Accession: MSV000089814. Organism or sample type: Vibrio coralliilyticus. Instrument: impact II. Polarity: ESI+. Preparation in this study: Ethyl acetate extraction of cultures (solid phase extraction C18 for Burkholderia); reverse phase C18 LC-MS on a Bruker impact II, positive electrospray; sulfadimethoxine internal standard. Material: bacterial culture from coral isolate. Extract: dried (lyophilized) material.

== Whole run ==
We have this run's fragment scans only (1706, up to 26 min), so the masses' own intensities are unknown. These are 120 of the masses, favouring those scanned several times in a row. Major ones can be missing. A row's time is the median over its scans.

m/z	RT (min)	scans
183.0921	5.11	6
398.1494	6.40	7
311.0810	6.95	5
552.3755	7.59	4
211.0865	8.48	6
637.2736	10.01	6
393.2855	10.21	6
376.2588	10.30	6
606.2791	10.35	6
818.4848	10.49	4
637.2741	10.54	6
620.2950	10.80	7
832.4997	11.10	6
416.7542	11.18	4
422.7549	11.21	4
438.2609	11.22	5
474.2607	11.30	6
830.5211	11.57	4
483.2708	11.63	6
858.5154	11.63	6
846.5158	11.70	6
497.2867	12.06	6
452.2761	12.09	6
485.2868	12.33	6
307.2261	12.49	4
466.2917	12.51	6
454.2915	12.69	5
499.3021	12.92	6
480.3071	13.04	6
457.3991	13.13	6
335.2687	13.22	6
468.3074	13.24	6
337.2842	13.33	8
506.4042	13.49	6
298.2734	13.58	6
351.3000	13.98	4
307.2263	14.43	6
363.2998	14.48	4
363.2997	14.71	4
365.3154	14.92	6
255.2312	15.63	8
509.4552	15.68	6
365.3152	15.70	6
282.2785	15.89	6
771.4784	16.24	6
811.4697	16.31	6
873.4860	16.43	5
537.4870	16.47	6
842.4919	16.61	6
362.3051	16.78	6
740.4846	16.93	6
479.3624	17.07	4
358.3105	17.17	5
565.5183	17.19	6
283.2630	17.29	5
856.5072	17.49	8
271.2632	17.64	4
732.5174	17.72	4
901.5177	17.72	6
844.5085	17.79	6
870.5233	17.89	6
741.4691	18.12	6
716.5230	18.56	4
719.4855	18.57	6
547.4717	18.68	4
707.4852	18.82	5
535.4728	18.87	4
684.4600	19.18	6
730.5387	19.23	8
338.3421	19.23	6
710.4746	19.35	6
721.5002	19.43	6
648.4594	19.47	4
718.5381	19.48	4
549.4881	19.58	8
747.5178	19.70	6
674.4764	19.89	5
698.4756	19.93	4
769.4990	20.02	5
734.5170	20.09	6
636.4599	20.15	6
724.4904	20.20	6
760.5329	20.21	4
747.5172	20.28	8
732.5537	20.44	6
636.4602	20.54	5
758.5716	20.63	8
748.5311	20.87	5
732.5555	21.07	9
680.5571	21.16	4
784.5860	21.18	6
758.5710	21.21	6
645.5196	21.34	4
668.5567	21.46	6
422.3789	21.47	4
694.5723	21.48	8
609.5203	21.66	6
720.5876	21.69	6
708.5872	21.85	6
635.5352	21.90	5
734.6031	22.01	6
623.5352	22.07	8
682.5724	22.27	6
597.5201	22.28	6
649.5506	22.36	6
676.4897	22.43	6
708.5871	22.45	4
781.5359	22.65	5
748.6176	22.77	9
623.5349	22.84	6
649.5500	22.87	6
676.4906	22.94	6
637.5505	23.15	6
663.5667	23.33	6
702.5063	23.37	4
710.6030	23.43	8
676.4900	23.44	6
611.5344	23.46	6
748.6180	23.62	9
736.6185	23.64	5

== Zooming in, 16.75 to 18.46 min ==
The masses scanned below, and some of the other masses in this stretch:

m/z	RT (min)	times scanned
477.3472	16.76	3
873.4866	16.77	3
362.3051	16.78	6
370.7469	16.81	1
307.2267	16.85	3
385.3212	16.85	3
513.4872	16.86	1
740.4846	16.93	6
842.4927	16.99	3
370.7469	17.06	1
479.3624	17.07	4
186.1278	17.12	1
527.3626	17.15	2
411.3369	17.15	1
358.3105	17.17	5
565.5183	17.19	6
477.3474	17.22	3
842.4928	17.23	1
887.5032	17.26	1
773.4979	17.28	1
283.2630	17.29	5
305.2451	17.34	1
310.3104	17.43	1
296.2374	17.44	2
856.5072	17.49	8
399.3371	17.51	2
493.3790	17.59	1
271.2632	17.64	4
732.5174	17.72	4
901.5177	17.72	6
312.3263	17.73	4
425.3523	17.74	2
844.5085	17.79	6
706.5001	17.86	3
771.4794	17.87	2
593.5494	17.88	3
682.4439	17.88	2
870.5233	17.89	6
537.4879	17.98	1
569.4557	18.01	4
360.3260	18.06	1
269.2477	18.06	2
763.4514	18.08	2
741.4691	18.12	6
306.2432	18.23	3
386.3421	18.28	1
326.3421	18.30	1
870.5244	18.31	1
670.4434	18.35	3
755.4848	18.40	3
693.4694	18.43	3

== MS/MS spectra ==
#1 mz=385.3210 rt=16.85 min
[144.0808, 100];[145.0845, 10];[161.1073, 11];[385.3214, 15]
C25H41N2O+; most likely C25H40N2O as [M+H]+. No structure assigned. (p = 0.99).
Peak assignments: 385.3214: C25H41N2O+ (precursor); 161.1073: C10H13N2+; 144.0808: C10H10N+

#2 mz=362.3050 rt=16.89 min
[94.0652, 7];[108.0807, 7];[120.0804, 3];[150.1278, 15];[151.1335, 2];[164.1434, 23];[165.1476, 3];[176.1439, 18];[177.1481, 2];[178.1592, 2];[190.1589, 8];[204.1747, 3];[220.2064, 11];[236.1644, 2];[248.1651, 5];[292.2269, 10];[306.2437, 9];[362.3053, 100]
Composition C23H40NO2+; not identified further. (p = 0.99).
Peak assignments: 362.3053: C23H40NO2+ (precursor); 306.2437: C19H32NO2+ loss of C4H8; 292.2269: C18H30NO2+ loss of C5H10; 248.1651: C15H22NO2+; 236.1644: C14H22NO2+; 220.2064: C15H26N+; 204.1747: C14H22N+; 190.1589: C13H20N+; 178.1592: C12H20N+; 176.1439: C12H18N+; 164.1434: C11H18N+; 150.1278: C10H16N+; 120.0804: C8H10N+; 108.0807: C7H10N+; 94.0652: C6H8N+

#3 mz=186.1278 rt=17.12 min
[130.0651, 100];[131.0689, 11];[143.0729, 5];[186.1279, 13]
Composition C13H16N+; not identified further. (p = 0.99).
Peak assignments: 186.1279: C13H16N+ (precursor); 130.0651: C9H8N+ loss of C4H8

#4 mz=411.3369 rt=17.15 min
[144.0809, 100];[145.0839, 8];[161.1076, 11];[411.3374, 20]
C27H43N2O+; most likely C27H42N2O as [M+H]+. No structure assigned. (p = 0.99). Class: Indoles and derivatives.
Peak assignments: 411.3374: C27H43N2O+ (precursor); 161.1076: C10H13N2+; 144.0809: C10H10N+

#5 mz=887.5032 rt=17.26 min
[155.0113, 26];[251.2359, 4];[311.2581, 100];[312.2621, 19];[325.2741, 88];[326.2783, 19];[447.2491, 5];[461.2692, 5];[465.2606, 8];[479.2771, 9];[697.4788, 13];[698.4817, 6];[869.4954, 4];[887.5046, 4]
Tentative composition C42H81O15P2+. (p = 0.58).
Peak assignments: 887.5046: C42H81O15P2+ (precursor); 869.4954: C42H79O14P2+ loss of H2O; 697.4788: C39H70O8P+; 461.2692: C30H37O4+; 447.2491: C22H40O7P+; 325.2741: C20H37O3+; 311.2581: C19H35O3+; 251.2359: C17H31O+; 155.0113: C3H8O5P+
Ranked candidates for C42H80O15P2 [M+H]+: CCCCCCC=CCCCCCCCC(=O)OCC(O)COP(=O)(O)OCC(O)COP(=O)(O)OCC(O)COC(=O)CCCCCCCC=CCCCCCCC (in silico), p=0.11; something else, p=0.89

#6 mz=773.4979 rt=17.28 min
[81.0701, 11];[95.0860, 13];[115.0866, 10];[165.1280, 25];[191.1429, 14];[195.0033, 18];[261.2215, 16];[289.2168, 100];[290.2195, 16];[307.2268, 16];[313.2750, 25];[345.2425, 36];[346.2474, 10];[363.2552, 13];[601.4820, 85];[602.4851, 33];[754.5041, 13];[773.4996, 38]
Fragments with one fitting formula: 165.1280 C11H17O+, 115.0866 C5H11N2O+, 95.0860 C7H11+, 81.0701 C6H9+.

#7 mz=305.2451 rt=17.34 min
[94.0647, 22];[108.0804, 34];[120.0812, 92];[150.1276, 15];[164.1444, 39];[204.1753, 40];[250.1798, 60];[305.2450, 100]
Fragments with one fitting formula: 94.0647 C6H8N+.

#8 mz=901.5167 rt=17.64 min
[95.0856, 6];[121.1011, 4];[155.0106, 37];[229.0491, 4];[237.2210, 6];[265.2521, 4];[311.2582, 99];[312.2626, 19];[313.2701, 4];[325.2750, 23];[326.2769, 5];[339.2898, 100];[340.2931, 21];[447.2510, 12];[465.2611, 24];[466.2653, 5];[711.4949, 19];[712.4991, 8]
C43H83O15P2+; most likely C43H82O15P2 as [M+H]+. No structure assigned. (p = 0.86). Class: Glycerophospholipids.
Peak assignments: 711.4949: C40H72O8P+; 339.2898: C21H39O3+; 325.2750: C20H37O3+; 311.2582: C19H35O3+; 265.2521: C18H33O+; 237.2210: C16H29O+; 229.0491: C13H9O4+; 155.0106: C3H8O5P+; 121.1011: C9H13+; 95.0856: C7H11+
Ranked candidates for C43H82O15P2 [M+H]+: CCCCCCC=CCCCCCCCC(=O)OCC(O)COP(=O)(O)OCC(O)COP(=O)(O)OCC(O)COC(=O)CCCCCCCC=CCCCCCCCC, p=0.27; something else, p=0.73

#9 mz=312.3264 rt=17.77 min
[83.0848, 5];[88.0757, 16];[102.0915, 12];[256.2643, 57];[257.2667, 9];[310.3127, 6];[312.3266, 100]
C20H42NO+; most likely C20H41NO as [M+H]+. No structure assigned. (p = 0.99).
Peak assignments: 312.3266: C20H42NO+ (precursor); 256.2643: C16H34NO+ loss of C4H8; 102.0915: C5H12NO+; 88.0757: C4H10NO+; 83.0848: C6H11+
Ranked candidates for C20H41NO [M+H]+: Palmitamide, N-isobutyl-, CCCCCCCCCCCCCCCC(=O)NCC(C)C, p=0.09; N-butylhexadecanamide, CCCCCCCCCCCCCCCC(=O)NCCCC, p=0.08; something else, p=0.83

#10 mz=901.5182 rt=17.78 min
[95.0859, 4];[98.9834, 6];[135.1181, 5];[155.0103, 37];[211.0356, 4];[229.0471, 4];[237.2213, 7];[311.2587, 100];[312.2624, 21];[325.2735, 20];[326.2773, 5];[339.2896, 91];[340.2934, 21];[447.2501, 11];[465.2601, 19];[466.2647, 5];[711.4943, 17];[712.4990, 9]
C43H83O15P2+; most likely C43H82O15P2 as [M+H]+. No structure assigned. (p = 0.86).
Peak assignments: 711.4943: C40H72O8P+; 339.2896: C21H39O3+; 325.2735: C20H37O3+; 311.2587: C19H35O3+; 237.2213: C16H29O+; 229.0471: C6H14O7P+; 211.0356: C6H12O6P+; 155.0103: C3H8O5P+; 98.9834: H4O4P+; 95.0859: C7H11+
Ranked candidates for C43H82O15P2 [M+H]+: CCCCCCC=CCCCCCCCC(=O)OCC(O)COP(=O)(O)OCC(O)COP(=O)(O)OCC(O)COC(=O)CCCCCCCC=CCCCCCCCC, p=0.27; something else, p=0.73

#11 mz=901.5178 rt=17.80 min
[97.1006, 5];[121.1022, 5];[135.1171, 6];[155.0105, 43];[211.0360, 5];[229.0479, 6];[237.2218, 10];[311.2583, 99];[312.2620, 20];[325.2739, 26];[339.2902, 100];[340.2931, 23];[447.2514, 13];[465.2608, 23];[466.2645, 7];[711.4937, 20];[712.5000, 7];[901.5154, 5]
C43H83O15P2+; most likely C43H82O15P2 as [M+H]+. No structure assigned. (p = 0.87).
Peak assignments: 901.5154: C43H83O15P2+ (precursor); 711.4937: C40H72O8P+; 339.2902: C21H39O3+; 325.2739: C20H37O3+; 311.2583: C19H35O3+; 237.2218: C16H29O+; 229.0479: C6H14O7P+; 211.0360: C6H12O6P+; 155.0105: C3H8O5P+; 135.1171: C10H15+; 121.1022: C9H13+; 97.1006: C7H13+
Ranked candidates for C43H82O15P2 [M+H]+: CCCCCCC=CCCCCCCCC(=O)OCC(O)COP(=O)(O)OCC(O)COP(=O)(O)OCC(O)COC(=O)CCCCCCCC=CCCCCCCCC, p=0.27; something else, p=0.73

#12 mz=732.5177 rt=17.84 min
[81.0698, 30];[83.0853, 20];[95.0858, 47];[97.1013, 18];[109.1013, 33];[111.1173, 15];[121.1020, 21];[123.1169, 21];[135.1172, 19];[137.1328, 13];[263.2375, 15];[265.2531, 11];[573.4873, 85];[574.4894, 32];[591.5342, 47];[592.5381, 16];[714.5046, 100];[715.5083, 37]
Precursor loses H2O to 714.5046. Fragments with one fitting formula: 137.1328 C10H17+, 135.1172 C10H15+, 123.1169 C9H15+, 121.1020 C9H13+, 111.1173 C8H15+, 109.1013 C8H13+, 97.1013 C7H13+, 95.0858 C7H11+, 83.0853 C6H11+, 81.0698 C6H9+. Formula candidates: C41H70N3O8+, score 0.11.

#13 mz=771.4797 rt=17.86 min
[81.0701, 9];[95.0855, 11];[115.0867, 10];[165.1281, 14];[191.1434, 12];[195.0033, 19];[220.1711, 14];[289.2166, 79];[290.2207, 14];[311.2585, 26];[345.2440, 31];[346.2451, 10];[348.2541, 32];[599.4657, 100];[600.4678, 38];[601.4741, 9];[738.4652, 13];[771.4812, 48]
Fragments with one fitting formula: 165.1281 C11H17O+, 115.0867 C5H11N2O+, 95.0855 C7H11+, 81.0701 C6H9+.

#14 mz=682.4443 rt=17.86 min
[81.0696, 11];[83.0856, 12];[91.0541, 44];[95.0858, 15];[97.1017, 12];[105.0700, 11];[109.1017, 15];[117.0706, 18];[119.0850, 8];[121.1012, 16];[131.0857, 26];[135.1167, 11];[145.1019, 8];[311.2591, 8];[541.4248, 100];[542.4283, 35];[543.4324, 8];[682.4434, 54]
[M+H]+ of PE 32:5, C37H64NO8P (rule-based lipid annotation).
Peak assignments: 682.4434: C37H65NO8P+ (precursor); 541.4248: C35H57O4+; 311.2591: C19H35O3+; 145.1019: C11H13+; 135.1167: C10H15+; 131.0857: C10H11+; 121.1012: C9H13+; 119.0850: C9H11+; 117.0706: C9H9+; 109.1017: C8H13+; 105.0700: C8H9+; 97.1017: C7H13+; 95.0858: C7H11+; 91.0541: C7H7+; 83.0856: C6H11+; 81.0696: C6H9+

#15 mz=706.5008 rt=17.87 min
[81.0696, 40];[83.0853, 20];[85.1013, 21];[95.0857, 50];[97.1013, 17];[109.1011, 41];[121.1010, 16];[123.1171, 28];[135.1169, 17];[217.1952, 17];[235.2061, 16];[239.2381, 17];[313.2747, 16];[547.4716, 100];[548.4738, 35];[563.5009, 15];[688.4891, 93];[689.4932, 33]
Level 4: C37H72NO9P | [M+H]+.
Peak assignments: 688.4891: C37H71NO8P+ loss of H2O; 563.5009: C36H67O4+; 547.4716: C35H63O4+; 313.2747: C19H37O3+; 239.2381: C16H31O+; 235.2061: C16H27O+; 217.1952: C16H25+; 135.1169: C10H15+; 123.1171: C9H15+; 121.1010: C9H13+; 109.1011: C8H13+; 97.1013: C7H13+; 95.0857: C7H11+; 85.1013: C6H13+; 83.0853: C6H11+; 81.0696: C6H9+

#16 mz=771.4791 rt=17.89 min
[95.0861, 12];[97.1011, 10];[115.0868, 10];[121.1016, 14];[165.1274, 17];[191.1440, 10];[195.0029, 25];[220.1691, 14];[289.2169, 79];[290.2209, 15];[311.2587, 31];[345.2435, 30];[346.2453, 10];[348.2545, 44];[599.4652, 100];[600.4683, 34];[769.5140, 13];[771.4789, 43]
Fragments with one fitting formula: 121.1016 C9H13+, 115.0868 C5H11N2O+, 97.1011 C7H13+, 95.0861 C7H11+.

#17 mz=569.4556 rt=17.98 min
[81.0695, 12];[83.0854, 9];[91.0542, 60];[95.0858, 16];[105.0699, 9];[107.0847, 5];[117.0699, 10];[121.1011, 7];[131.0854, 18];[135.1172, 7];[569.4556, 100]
Tentative composition C35H62NaO4+. This ion alone may not settle the call. (p = 0.84).
Peak assignments: 569.4556: C35H62NaO4+ (precursor); 135.1172: C10H15+; 131.0854: C10H11+; 121.1011: C9H13+; 117.0699: C9H9+; 107.0847: C8H11+; 105.0699: C8H9+; 95.0858: C7H11+; 91.0542: C7H7+; 83.0854: C6H11+; 81.0695: C6H9+

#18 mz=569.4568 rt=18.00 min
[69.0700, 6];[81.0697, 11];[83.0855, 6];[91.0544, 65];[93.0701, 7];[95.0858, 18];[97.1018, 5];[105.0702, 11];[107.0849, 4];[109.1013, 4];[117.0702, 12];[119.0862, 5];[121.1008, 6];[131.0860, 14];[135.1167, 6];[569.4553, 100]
Tentative composition C35H62NaO4+. This ion alone may not settle the call. (p = 0.84).
Peak assignments: 569.4553: C35H62NaO4+ (precursor); 135.1167: C10H15+; 131.0860: C10H11+; 121.1008: C9H13+; 119.0862: C9H11+; 117.0702: C9H9+; 109.1013: C8H13+; 107.0849: C8H11+; 105.0702: C8H9+; 97.1018: C7H13+; 95.0858: C7H11+; 93.0701: C7H9+; 91.0544: C7H7+; 83.0855: C6H11+; 81.0697: C6H9+; 69.0700: C5H9+

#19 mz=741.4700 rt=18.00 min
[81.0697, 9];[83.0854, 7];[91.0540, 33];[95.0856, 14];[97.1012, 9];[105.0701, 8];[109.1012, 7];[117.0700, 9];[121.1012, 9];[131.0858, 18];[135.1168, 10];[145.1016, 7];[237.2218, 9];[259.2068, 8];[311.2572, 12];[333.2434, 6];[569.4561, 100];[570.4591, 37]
C40H70O10P+; most likely C40H69O10P as [M+H]+. No structure assigned. (p = 0.94). Class: Glycerophospholipids.
Peak assignments: 333.2434: C21H33O3+; 311.2572: C19H35O3+; 259.2068: C18H27O+; 237.2218: C16H29O+; 145.1016: C11H13+; 135.1168: C10H15+; 131.0858: C10H11+; 121.1012: C9H13+; 117.0700: C9H9+; 109.1012: C8H13+; 105.0701: C8H9+; 97.1012: C7H13+; 95.0856: C7H11+; 91.0540: C7H7+; 83.0854: C6H11+; 81.0697: C6H9+

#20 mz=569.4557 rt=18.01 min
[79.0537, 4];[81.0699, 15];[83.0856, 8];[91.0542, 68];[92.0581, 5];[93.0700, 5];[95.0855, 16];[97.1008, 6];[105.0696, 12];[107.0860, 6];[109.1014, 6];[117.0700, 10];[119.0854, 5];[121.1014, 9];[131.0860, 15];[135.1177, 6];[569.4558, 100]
Tentative composition C35H62NaO4+. This ion alone may not settle the call. (p = 0.65).
Peak assignments: 569.4558: C35H62NaO4+ (precursor); 135.1177: C10H15+; 131.0860: C10H11+; 121.1014: C9H13+; 119.0854: C9H11+; 117.0700: C9H9+; 109.1014: C8H13+; 107.0860: C8H11+; 105.0696: C8H9+; 97.1008: C7H13+; 95.0855: C7H11+; 93.0700: C7H9+; 91.0542: C7H7+; 83.0856: C6H11+; 81.0699: C6H9+; 79.0537: C6H7+

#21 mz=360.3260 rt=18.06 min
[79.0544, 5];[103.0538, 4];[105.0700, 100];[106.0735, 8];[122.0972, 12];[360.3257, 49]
[M+H]+ of C24H41NO; probably C16 0 N-Acyl 2-phenylethylamine, CCCCCCCCCCCCCCCC(=O)NCCc1ccccc1 or a near isomer. (p = 0.80). Class: Fatty Acyls.
Peak assignments: 360.3257: C24H42NO+ (precursor); 122.0972: C8H12N+; 105.0700: C8H9+; 103.0538: C8H7+; 79.0544: C6H7+

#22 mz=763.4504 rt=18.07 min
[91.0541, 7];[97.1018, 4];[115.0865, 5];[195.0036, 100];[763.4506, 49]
Comes out with scan 19, and together they fit one molecule, C40H69O10P, as [M+H]+ there and [M+Na]+ here. That would make the ion C40H69NaO10P+.
Peak assignments: 763.4506: C40H69NaO10P+ (precursor); 195.0036: C3H9NaO6P+; 97.1018: C7H13+; 91.0541: C7H7+

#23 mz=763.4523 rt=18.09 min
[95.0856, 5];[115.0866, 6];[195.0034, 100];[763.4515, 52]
Appears at about the same time as scan 19, and together they fit one molecule, C40H69O10P, as [M+H]+ there and [M+Na]+ here. So this ion is probably C40H69NaO10P+.
Peak assignments: 763.4515: C40H69NaO10P+ (precursor); 195.0034: C3H9NaO6P+; 95.0856: C7H11+

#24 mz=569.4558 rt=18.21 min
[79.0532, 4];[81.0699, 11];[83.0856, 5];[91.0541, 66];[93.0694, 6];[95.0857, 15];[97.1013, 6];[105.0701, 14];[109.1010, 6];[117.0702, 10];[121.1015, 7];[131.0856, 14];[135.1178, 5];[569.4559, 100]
Tentative composition C35H62NaO4+. This ion alone may not settle the call. (p = 0.83).
Peak assignments: 569.4559: C35H62NaO4+ (precursor); 135.1178: C10H15+; 131.0856: C10H11+; 121.1015: C9H13+; 117.0702: C9H9+; 109.1010: C8H13+; 105.0701: C8H9+; 97.1013: C7H13+; 95.0857: C7H11+; 93.0694: C7H9+; 91.0541: C7H7+; 83.0856: C6H11+; 81.0699: C6H9+; 79.0532: C6H7+

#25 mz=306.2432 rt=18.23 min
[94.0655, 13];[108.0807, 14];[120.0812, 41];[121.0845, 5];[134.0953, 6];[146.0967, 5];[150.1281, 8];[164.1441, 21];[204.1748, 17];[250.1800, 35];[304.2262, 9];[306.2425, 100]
Composition C19H32NO2+; not identified further. (p = 0.99).
Peak assignments: 306.2425: C19H32NO2+ (precursor); 250.1800: C15H24NO2+ loss of C4H8; 204.1748: C14H22N+; 164.1441: C11H18N+; 150.1281: C10H16N+; 146.0967: C10H12N+; 120.0812: C8H10N+; 108.0807: C7H10N+; 94.0655: C6H8N+

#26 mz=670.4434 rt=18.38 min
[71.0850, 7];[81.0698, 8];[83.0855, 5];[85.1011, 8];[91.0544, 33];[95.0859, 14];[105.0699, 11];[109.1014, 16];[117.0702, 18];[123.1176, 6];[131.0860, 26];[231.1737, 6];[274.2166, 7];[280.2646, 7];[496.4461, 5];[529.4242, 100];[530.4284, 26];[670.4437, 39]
[M+H]+ of PE 31:4, C36H64NO8P (rule-based lipid annotation).
Peak assignments: 670.4437: C36H65NO8P+ (precursor); 529.4242: C34H57O4+; 280.2646: C18H34NO+; 274.2166: C18H28NO+; 231.1737: C16H23O+; 131.0860: C10H11+; 123.1176: C9H15+; 117.0702: C9H9+; 109.1014: C8H13+; 105.0699: C8H9+; 95.0859: C7H11+; 91.0544: C7H7+; 85.1011: C6H13+; 83.0855: C6H11+; 81.0698: C6H9+; 71.0850: C5H11+

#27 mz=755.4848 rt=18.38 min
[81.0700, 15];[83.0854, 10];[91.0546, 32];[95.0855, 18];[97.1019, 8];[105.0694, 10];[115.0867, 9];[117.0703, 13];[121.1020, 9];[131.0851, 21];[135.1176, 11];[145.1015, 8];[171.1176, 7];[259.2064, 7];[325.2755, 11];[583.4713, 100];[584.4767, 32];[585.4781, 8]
C41H72O10P+; most likely C41H71O10P as [M+H]+. No structure assigned. (p = 0.97).
Peak assignments: 325.2755: C20H37O3+; 259.2064: C18H27O+; 171.1176: C13H15+; 145.1015: C11H13+; 135.1176: C10H15+; 131.0851: C10H11+; 121.1020: C9H13+; 117.0703: C9H9+; 105.0694: C8H9+; 97.1019: C7H13+; 95.0855: C7H11+; 91.0546: C7H7+; 83.0854: C6H11+; 81.0700: C6H9+

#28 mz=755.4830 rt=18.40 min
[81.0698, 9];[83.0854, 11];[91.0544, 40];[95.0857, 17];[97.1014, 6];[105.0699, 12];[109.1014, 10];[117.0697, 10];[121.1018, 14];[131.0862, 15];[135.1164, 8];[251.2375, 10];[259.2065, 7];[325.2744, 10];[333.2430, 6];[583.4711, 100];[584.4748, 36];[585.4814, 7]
C41H72O10P+; most likely C41H71O10P as [M+H]+. No structure assigned. (p = 0.98).
Peak assignments: 333.2430: C21H33O3+; 325.2744: C20H37O3+; 259.2065: C18H27O+; 251.2375: C17H31O+; 135.1164: C10H15+; 131.0862: C10H11+; 121.1018: C9H13+; 117.0697: C9H9+; 109.1014: C8H13+; 105.0699: C8H9+; 97.1014: C7H13+; 95.0857: C7H11+; 91.0544: C7H7+; 83.0854: C6H11+; 81.0698: C6H9+

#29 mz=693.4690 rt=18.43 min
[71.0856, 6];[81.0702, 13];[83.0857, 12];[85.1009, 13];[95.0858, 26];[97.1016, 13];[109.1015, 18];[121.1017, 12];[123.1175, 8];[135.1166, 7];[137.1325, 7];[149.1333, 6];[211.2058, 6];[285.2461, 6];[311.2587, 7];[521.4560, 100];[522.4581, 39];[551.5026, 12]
C36H70O10P+; most likely C36H69O10P as [M+H]+. No structure assigned. (p = 0.98). Class: Glycerophospholipids.
Peak assignments: 551.5026: C35H67O4+; 521.4560: C33H61O4+; 311.2587: C19H35O3+; 211.2058: C14H27O+; 149.1333: C11H17+; 137.1325: C10H17+; 135.1166: C10H15+; 123.1175: C9H15+; 121.1017: C9H13+; 109.1015: C8H13+; 97.1016: C7H13+; 95.0858: C7H11+; 85.1009: C6H13+; 83.0857: C6H11+; 81.0702: C6H9+; 71.0856: C5H11+

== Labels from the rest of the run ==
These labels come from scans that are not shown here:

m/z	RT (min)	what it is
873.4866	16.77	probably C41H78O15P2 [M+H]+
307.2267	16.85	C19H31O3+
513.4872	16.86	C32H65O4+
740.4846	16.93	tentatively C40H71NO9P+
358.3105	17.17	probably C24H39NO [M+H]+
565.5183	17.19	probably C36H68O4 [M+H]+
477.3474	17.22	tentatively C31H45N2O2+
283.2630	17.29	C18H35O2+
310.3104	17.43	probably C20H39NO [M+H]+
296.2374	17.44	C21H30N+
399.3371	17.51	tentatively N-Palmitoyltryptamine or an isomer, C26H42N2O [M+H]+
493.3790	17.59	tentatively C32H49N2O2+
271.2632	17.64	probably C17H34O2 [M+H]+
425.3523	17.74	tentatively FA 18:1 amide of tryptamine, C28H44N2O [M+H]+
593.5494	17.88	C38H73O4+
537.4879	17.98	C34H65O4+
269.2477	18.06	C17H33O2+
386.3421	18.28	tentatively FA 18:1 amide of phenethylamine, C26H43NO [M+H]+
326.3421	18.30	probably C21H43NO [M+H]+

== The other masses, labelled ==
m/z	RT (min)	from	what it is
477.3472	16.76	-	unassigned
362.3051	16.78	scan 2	C23H40NO2+
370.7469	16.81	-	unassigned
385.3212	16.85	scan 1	probably C25H40N2O [M+H]+
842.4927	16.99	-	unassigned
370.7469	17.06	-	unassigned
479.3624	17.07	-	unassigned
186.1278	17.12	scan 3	C13H16N+
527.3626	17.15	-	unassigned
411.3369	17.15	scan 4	probably C27H42N2O [M+H]+
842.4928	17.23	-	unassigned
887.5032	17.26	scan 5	tentatively C42H81O15P2+
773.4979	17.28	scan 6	unassigned
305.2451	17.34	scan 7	unassigned
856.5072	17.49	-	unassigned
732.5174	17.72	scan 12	unassigned
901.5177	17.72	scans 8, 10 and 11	probably C43H82O15P2 [M+H]+
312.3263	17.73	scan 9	probably C20H41NO [M+H]+
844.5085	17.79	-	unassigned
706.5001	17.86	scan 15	probably C37H72NO9P [M+H]+
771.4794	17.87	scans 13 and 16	unassigned
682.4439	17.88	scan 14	PE 32:5, C37H64NO8P [M+H]+
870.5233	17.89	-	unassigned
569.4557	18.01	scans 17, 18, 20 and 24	tentatively C35H62NaO4+
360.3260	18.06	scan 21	likely C16 0 N-Acyl 2-phenylethylamine or an isomer, C24H41NO [M+H]+
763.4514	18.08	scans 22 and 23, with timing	probably [M+Na]+ of the molecule that gives 741.4691 (C40H69O10P)
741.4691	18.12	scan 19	probably C40H69O10P [M+H]+
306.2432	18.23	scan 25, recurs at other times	C19H32NO2+ (perhaps background, or a peak's tail)
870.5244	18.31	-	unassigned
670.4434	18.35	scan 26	PE 31:4, C36H64NO8P [M+H]+
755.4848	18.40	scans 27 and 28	probably C41H71O10P [M+H]+
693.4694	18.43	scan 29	probably C36H69O10P [M+H]+

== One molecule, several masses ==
- At 18.12 min, 2 masses probably come from one molecule, C40H69O10P: 741.4691 [M+H]+ and 763.4514 [M+Na]+.